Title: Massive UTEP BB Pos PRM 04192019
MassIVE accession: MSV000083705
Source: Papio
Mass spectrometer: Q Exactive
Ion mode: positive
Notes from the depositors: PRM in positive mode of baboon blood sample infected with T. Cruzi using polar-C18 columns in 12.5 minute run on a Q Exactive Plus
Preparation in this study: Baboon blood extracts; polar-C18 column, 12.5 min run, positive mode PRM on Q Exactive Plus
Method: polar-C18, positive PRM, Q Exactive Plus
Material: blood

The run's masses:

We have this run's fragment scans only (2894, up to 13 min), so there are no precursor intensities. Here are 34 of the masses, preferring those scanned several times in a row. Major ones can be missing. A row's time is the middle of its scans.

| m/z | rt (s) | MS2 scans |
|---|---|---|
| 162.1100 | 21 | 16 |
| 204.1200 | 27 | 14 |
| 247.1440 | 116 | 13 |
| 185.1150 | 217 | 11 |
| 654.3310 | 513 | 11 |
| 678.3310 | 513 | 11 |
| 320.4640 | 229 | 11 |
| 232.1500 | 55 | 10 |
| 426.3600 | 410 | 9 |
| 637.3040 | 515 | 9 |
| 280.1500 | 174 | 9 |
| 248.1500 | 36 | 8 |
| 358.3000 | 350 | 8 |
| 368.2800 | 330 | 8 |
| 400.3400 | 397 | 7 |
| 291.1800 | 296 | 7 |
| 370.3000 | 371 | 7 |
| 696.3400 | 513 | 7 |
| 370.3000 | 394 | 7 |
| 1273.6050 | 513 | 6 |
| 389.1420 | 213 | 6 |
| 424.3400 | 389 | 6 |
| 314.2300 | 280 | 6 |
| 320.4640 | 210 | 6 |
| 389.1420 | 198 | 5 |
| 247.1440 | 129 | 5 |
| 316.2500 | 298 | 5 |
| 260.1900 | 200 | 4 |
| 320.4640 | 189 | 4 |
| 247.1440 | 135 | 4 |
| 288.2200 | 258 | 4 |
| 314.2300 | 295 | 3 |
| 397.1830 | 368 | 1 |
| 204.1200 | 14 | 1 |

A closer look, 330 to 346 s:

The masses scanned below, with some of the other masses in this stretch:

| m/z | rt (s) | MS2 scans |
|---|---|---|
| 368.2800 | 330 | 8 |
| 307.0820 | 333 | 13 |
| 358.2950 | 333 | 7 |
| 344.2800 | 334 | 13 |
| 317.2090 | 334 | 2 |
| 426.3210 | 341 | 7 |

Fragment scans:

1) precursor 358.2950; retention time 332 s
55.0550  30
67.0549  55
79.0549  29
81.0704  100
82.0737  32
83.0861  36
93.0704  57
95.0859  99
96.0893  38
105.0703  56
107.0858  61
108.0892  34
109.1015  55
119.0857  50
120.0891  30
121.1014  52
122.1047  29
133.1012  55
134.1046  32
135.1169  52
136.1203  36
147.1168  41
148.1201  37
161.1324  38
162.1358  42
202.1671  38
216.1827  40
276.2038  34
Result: Tentative composition C20H40NO4+. This scan alone may not settle the call.
Peak formulas, by exact mass: 55.0550 C4H7+; 67.0549 C5H7+; 79.0549 C6H7+; 81.0704 C6H9+; 83.0861 C6H11+; 93.0704 C7H9+; 95.0859 C7H11+; 105.0703 C8H9+; 107.0858 C8H11+; 109.1015 C8H13+; 119.0857 C9H11+; 121.1014 C9H13+; 133.1012 C10H13+; 135.1169 C10H15+; 147.1168 C11H15+; 161.1324 C12H17+

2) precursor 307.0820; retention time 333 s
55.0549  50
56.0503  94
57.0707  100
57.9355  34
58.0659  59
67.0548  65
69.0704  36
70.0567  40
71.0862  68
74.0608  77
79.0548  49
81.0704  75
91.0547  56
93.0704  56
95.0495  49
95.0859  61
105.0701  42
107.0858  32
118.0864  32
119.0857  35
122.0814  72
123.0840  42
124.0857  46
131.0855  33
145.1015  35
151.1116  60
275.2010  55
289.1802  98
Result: Tentative composition C15H15O7+. The call may need more than this one scan.

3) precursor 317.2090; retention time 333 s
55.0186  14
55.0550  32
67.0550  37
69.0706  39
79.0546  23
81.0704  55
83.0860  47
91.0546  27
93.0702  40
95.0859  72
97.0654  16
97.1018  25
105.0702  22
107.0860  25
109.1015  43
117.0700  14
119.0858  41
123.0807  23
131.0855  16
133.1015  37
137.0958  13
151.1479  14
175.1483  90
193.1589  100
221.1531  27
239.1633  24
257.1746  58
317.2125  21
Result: Likely formula C20H28O3 ([M+H]+, ion C20H29O3+). This scan alone may not settle the call.
Peak formulas, by exact mass: 55.0186 C3H3O+; 55.0550 C4H7+; 67.0550 C5H7+; 69.0706 C5H9+; 79.0546 C6H7+; 81.0704 C6H9+; 83.0860 C6H11+; 91.0546 C7H7+; 93.0702 C7H9+; 95.0859 C7H11+; 97.0654 C6H9O+; 97.1018 C7H13+; 105.0702 C8H9+; 107.0860 C8H11+; 109.1015 C8H13+; 117.0700 C9H9+; 119.0858 C9H11+; 123.0807 C8H11O+; 131.0855 C10H11+; 133.1015 C10H13+; 137.0958 C9H13O+; 151.1479 C11H19+; 175.1483 C13H19+; 193.1589 C13H21O+; 221.1531 C14H21O2+; 239.1633 C14H23O3+; 317.2125 C20H29O3+ (precursor)

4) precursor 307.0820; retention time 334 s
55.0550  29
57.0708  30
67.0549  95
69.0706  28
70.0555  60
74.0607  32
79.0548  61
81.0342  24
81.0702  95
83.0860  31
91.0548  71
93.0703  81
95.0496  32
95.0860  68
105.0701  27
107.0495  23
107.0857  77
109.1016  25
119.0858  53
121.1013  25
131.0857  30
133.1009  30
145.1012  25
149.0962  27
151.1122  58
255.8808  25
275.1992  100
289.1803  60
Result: Tentative composition C15H15O7+. The call may need more than this one scan.
Peak formulas, by exact mass: 55.0550 C4H7+; 57.0708 C4H9+; 67.0549 C5H7+; 69.0706 C5H9+; 79.0548 C6H7+; 81.0342 C5H5O+; 81.0702 C6H9+; 91.0548 C7H7+; 93.0703 C7H9+; 95.0496 C6H7O+; 95.0860 C7H11+; 105.0701 C8H9+; 107.0495 C7H7O+; 107.0857 C8H11+; 119.0858 C9H11+; 131.0857 C10H11+; 145.1012 C11H13+

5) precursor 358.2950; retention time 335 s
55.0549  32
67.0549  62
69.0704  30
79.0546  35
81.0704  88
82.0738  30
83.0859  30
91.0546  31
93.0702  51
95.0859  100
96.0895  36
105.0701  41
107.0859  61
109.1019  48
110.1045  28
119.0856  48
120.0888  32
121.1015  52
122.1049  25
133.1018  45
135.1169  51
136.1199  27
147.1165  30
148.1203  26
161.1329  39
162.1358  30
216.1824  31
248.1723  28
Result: Tentative composition C20H40NO4+. This scan alone may not settle the call.
Peak formulas, by exact mass: 55.0549 C4H7+; 67.0549 C5H7+; 69.0704 C5H9+; 79.0546 C6H7+; 81.0704 C6H9+; 83.0859 C6H11+; 91.0546 C7H7+; 93.0702 C7H9+; 95.0859 C7H11+; 105.0701 C8H9+; 107.0859 C8H11+; 109.1019 C8H13+; 119.0856 C9H11+; 121.1015 C9H13+; 133.1018 C10H13+; 135.1169 C10H15+; 147.1165 C11H15+; 161.1329 C12H17+

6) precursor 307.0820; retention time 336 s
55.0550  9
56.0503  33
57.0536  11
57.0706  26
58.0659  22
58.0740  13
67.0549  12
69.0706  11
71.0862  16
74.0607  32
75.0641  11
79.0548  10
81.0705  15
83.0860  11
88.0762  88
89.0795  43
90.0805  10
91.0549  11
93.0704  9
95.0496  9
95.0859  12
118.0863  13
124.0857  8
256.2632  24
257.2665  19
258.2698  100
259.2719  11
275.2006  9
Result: Tentative composition C16H11N4O3+. The call may need more than this one scan.

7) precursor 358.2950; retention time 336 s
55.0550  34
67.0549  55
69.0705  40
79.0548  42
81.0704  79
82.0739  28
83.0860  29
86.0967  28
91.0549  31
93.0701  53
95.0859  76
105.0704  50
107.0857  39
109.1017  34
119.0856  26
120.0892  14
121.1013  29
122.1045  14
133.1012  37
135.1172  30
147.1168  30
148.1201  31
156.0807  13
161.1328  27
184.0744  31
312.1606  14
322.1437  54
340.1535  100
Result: By mass alone: 135.1172 C10H15+, 121.1013 C9H13+, 119.0856 C9H11+, 109.1017 C8H13+, 107.0857 C8H11+, 105.0704 C8H9+, 95.0859 C7H11+, 93.0701 C7H9+, 91.0549 C7H7+, 86.0967 C5H12N+, 83.0860 C6H11+, 81.0704 C6H9+, 79.0548 C6H7+, 69.0705 C5H9+, 67.0549 C5H7+, 55.0550 C4H7+. Formula: undetermined. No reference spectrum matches.

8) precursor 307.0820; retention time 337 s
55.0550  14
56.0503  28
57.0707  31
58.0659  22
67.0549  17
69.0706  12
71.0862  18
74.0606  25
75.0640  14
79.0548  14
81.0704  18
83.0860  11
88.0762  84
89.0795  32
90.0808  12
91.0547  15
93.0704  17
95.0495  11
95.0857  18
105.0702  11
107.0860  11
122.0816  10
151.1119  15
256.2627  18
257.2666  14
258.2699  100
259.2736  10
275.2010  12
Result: Tentative composition C16H11N4O3+. The call may need more than this one scan.

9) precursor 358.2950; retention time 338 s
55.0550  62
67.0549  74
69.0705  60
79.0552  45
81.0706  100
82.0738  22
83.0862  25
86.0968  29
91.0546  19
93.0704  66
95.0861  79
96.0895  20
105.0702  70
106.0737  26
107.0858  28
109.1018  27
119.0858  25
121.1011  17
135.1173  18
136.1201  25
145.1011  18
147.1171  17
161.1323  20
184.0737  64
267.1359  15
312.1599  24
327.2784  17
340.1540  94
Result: By mass alone: 147.1171 C11H15+, 135.1173 C10H15+, 119.0858 C9H11+, 109.1018 C8H13+, 107.0858 C8H11+, 105.0702 C8H9+, 95.0861 C7H11+, 93.0704 C7H9+, 91.0546 C7H7+, 86.0968 C5H12N+, 83.0862 C6H11+, 81.0706 C6H9+, 79.0552 C6H7+, 69.0705 C5H9+, 67.0549 C5H7+, 55.0550 C4H7+. Formula: undetermined. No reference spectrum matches.

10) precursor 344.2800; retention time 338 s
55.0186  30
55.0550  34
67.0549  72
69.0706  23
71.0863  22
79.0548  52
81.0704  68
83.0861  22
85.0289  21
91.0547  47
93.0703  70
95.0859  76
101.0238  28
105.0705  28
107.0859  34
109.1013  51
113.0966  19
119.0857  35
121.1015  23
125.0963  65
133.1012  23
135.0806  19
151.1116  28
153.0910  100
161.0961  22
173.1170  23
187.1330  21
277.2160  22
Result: Tentative composition C19H38NO4+.
Peak formulas, by exact mass: 55.0186 C3H3O+; 55.0550 C4H7+; 67.0549 C5H7+; 69.0706 C5H9+; 71.0863 C5H11+; 79.0548 C6H7+; 81.0704 C6H9+; 83.0861 C6H11+; 85.0289 C4H5O2+; 91.0547 C7H7+; 93.0703 C7H9+; 95.0859 C7H11+; 101.0238 C4H5O3+; 105.0705 C8H9+; 107.0859 C8H11+; 109.1013 C8H13+; 113.0966 C7H13O+; 119.0857 C9H11+; 121.1015 C9H13+; 125.0963 C8H13O+; 133.1012 C10H13+; 135.0806 C9H11O+; 151.1116 C10H15O+; 153.0910 C9H13O2+; 161.0961 C11H13O+; 173.1170 C9H17O3+; 187.1330 C10H19O3+; 277.2160 C18H29O2+

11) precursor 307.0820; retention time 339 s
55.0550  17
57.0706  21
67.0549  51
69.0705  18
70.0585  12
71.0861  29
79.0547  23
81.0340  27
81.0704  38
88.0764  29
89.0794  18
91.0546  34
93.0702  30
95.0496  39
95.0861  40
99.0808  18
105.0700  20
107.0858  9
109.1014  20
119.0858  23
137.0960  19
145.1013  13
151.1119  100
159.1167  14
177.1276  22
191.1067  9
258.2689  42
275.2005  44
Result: Tentative composition C15H15O7+. The call may need more than this one scan.
Peak formulas, by exact mass: 55.0550 C4H7+; 57.0706 C4H9+; 67.0549 C5H7+; 69.0705 C5H9+; 79.0547 C6H7+; 81.0340 C5H5O+; 81.0704 C6H9+; 91.0546 C7H7+; 93.0702 C7H9+; 95.0496 C6H7O+; 95.0861 C7H11+; 105.0700 C8H9+; 107.0858 C8H11+; 119.0858 C9H11+; 145.1013 C11H13+; 191.1067 C12H15O2+

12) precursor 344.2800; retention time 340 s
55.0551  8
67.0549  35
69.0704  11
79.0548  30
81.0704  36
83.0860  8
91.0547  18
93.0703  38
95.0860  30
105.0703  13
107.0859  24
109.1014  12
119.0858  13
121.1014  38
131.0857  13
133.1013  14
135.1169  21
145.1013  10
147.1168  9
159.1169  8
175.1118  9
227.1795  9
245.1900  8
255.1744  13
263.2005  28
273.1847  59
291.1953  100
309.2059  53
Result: Composition C19H38NO4+; not identified further. This scan alone may not settle the call.
Peak formulas, by exact mass: 55.0551 C4H7+; 67.0549 C5H7+; 69.0704 C5H9+; 79.0548 C6H7+; 81.0704 C6H9+; 83.0860 C6H11+; 91.0547 C7H7+; 93.0703 C7H9+; 95.0860 C7H11+; 105.0703 C8H9+; 107.0859 C8H11+; 109.1014 C8H13+; 119.0858 C9H11+; 121.1014 C9H13+; 131.0857 C10H11+; 133.1013 C10H13+; 135.1169 C10H15+; 145.1013 C11H13+; 147.1168 C11H15+; 159.1169 C12H15+; 175.1118 C12H15O+; 227.1795 C17H23+; 245.1900 C17H25O+; 263.2005 C17H27O2+

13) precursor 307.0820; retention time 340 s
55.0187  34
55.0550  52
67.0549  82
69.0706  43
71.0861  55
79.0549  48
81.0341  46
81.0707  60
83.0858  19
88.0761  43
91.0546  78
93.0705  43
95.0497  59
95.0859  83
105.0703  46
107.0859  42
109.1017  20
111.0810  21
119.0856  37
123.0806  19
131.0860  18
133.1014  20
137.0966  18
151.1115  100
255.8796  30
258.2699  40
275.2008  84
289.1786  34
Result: By mass alone: 133.1014 C10H13+, 131.0860 C10H11+, 119.0856 C9H11+, 109.1017 C8H13+, 107.0859 C8H11+, 105.0703 C8H9+, 95.0859 C7H11+, 93.0705 C7H9+, 91.0546 C7H7+, 88.0761 C4H10NO+, 83.0858 C6H11+, 81.0707 C6H9+, 79.0549 C6H7+, 71.0861 C5H11+, 69.0706 C5H9+, 67.0549 C5H7+, 55.0550 C4H7+, 55.0187 C3H3O+. Formula: undetermined. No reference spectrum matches.

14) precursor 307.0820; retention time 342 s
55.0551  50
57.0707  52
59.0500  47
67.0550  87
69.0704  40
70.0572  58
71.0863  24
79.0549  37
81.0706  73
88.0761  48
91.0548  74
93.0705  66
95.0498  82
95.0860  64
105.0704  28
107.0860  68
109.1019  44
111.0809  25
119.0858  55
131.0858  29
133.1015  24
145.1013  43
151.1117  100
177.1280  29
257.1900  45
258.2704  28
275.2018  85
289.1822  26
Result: By mass alone: 133.1015 C10H13+, 131.0858 C10H11+, 119.0858 C9H11+, 109.1019 C8H13+, 107.0860 C8H11+, 105.0704 C8H9+, 95.0860 C7H11+, 93.0705 C7H9+, 91.0548 C7H7+, 88.0761 C4H10NO+, 81.0706 C6H9+, 79.0549 C6H7+, 71.0863 C5H11+, 69.0704 C5H9+, 67.0550 C5H7+, 59.0500 C3H7O+, 57.0707 C4H9+, 55.0551 C4H7+. Formula: undetermined. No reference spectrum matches.

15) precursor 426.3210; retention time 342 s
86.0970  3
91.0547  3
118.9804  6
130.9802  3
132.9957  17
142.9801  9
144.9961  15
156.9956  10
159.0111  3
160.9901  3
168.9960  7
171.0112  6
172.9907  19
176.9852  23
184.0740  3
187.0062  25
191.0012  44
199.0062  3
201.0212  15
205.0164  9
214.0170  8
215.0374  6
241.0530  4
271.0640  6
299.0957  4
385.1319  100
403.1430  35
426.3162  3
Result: Composition C24H44NO5+; not identified further. This scan alone may not settle the call. Much of the strong signal is not assigned to this ion.

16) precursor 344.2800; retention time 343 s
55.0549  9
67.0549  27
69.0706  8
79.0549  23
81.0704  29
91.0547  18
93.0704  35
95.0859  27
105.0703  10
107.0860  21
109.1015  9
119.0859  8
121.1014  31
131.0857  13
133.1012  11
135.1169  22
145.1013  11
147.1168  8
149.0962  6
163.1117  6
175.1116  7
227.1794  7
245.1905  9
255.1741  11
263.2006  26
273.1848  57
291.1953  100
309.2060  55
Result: Composition C19H38NO4+; not identified further. This scan alone may not settle the call.
Peak formulas, by exact mass: 55.0549 C4H7+; 67.0549 C5H7+; 69.0706 C5H9+; 79.0549 C6H7+; 81.0704 C6H9+; 91.0547 C7H7+; 93.0704 C7H9+; 95.0859 C7H11+; 105.0703 C8H9+; 107.0860 C8H11+; 109.1015 C8H13+; 119.0859 C9H11+; 121.1014 C9H13+; 131.0857 C10H11+; 133.1012 C10H13+; 135.1169 C10H15+; 145.1013 C11H13+; 147.1168 C11H15+; 149.0962 C10H13O+; 163.1117 C11H15O+; 175.1116 C12H15O+; 227.1794 C17H23+; 245.1905 C17H25O+; 263.2006 C17H27O2+

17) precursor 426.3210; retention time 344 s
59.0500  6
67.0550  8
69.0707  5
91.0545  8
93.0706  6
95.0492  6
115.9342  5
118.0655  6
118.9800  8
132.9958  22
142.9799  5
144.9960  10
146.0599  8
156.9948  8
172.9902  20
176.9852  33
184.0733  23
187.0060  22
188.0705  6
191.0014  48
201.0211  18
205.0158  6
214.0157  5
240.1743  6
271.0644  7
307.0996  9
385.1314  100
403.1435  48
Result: Composition C24H44NO5+; not identified further. This scan alone may not settle the call. Much of the strong signal is not assigned to this ion.

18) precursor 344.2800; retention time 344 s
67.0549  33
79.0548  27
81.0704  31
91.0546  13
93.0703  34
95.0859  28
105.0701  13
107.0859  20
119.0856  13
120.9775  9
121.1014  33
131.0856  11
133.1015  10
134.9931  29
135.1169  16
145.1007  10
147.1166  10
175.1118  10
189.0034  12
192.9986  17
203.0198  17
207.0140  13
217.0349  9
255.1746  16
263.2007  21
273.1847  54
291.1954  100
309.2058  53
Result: Composition C19H38NO4+; not identified further. This scan alone may not settle the call.
Peak formulas, by exact mass: 67.0549 C5H7+; 79.0548 C6H7+; 81.0704 C6H9+; 91.0546 C7H7+; 93.0703 C7H9+; 95.0859 C7H11+; 105.0701 C8H9+; 107.0859 C8H11+; 119.0856 C9H11+; 121.1014 C9H13+; 131.0856 C10H11+; 133.1015 C10H13+; 135.1169 C10H15+; 145.1007 C11H13+; 147.1166 C11H15+; 175.1118 C12H15O+; 263.2007 C17H27O2+

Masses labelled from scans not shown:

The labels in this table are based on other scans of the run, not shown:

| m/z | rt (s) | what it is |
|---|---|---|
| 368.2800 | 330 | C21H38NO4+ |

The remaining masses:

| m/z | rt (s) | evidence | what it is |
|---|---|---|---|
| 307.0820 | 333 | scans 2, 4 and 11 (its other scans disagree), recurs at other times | tentatively C15H15O7+ (perhaps background, or a peak's tail) |
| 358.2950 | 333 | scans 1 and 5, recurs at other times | tentatively C20H40NO4+ (perhaps background, or a peak's tail) |
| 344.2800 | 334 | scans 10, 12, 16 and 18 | tentatively C19H38NO4+ |
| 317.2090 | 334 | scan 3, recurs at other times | probably C20H28O3 [M+H]+ (perhaps background, or a peak's tail) |
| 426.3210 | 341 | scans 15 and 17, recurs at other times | probably C24H44NO5+ (the spectrum may be mixed) (perhaps background, or a peak's tail) |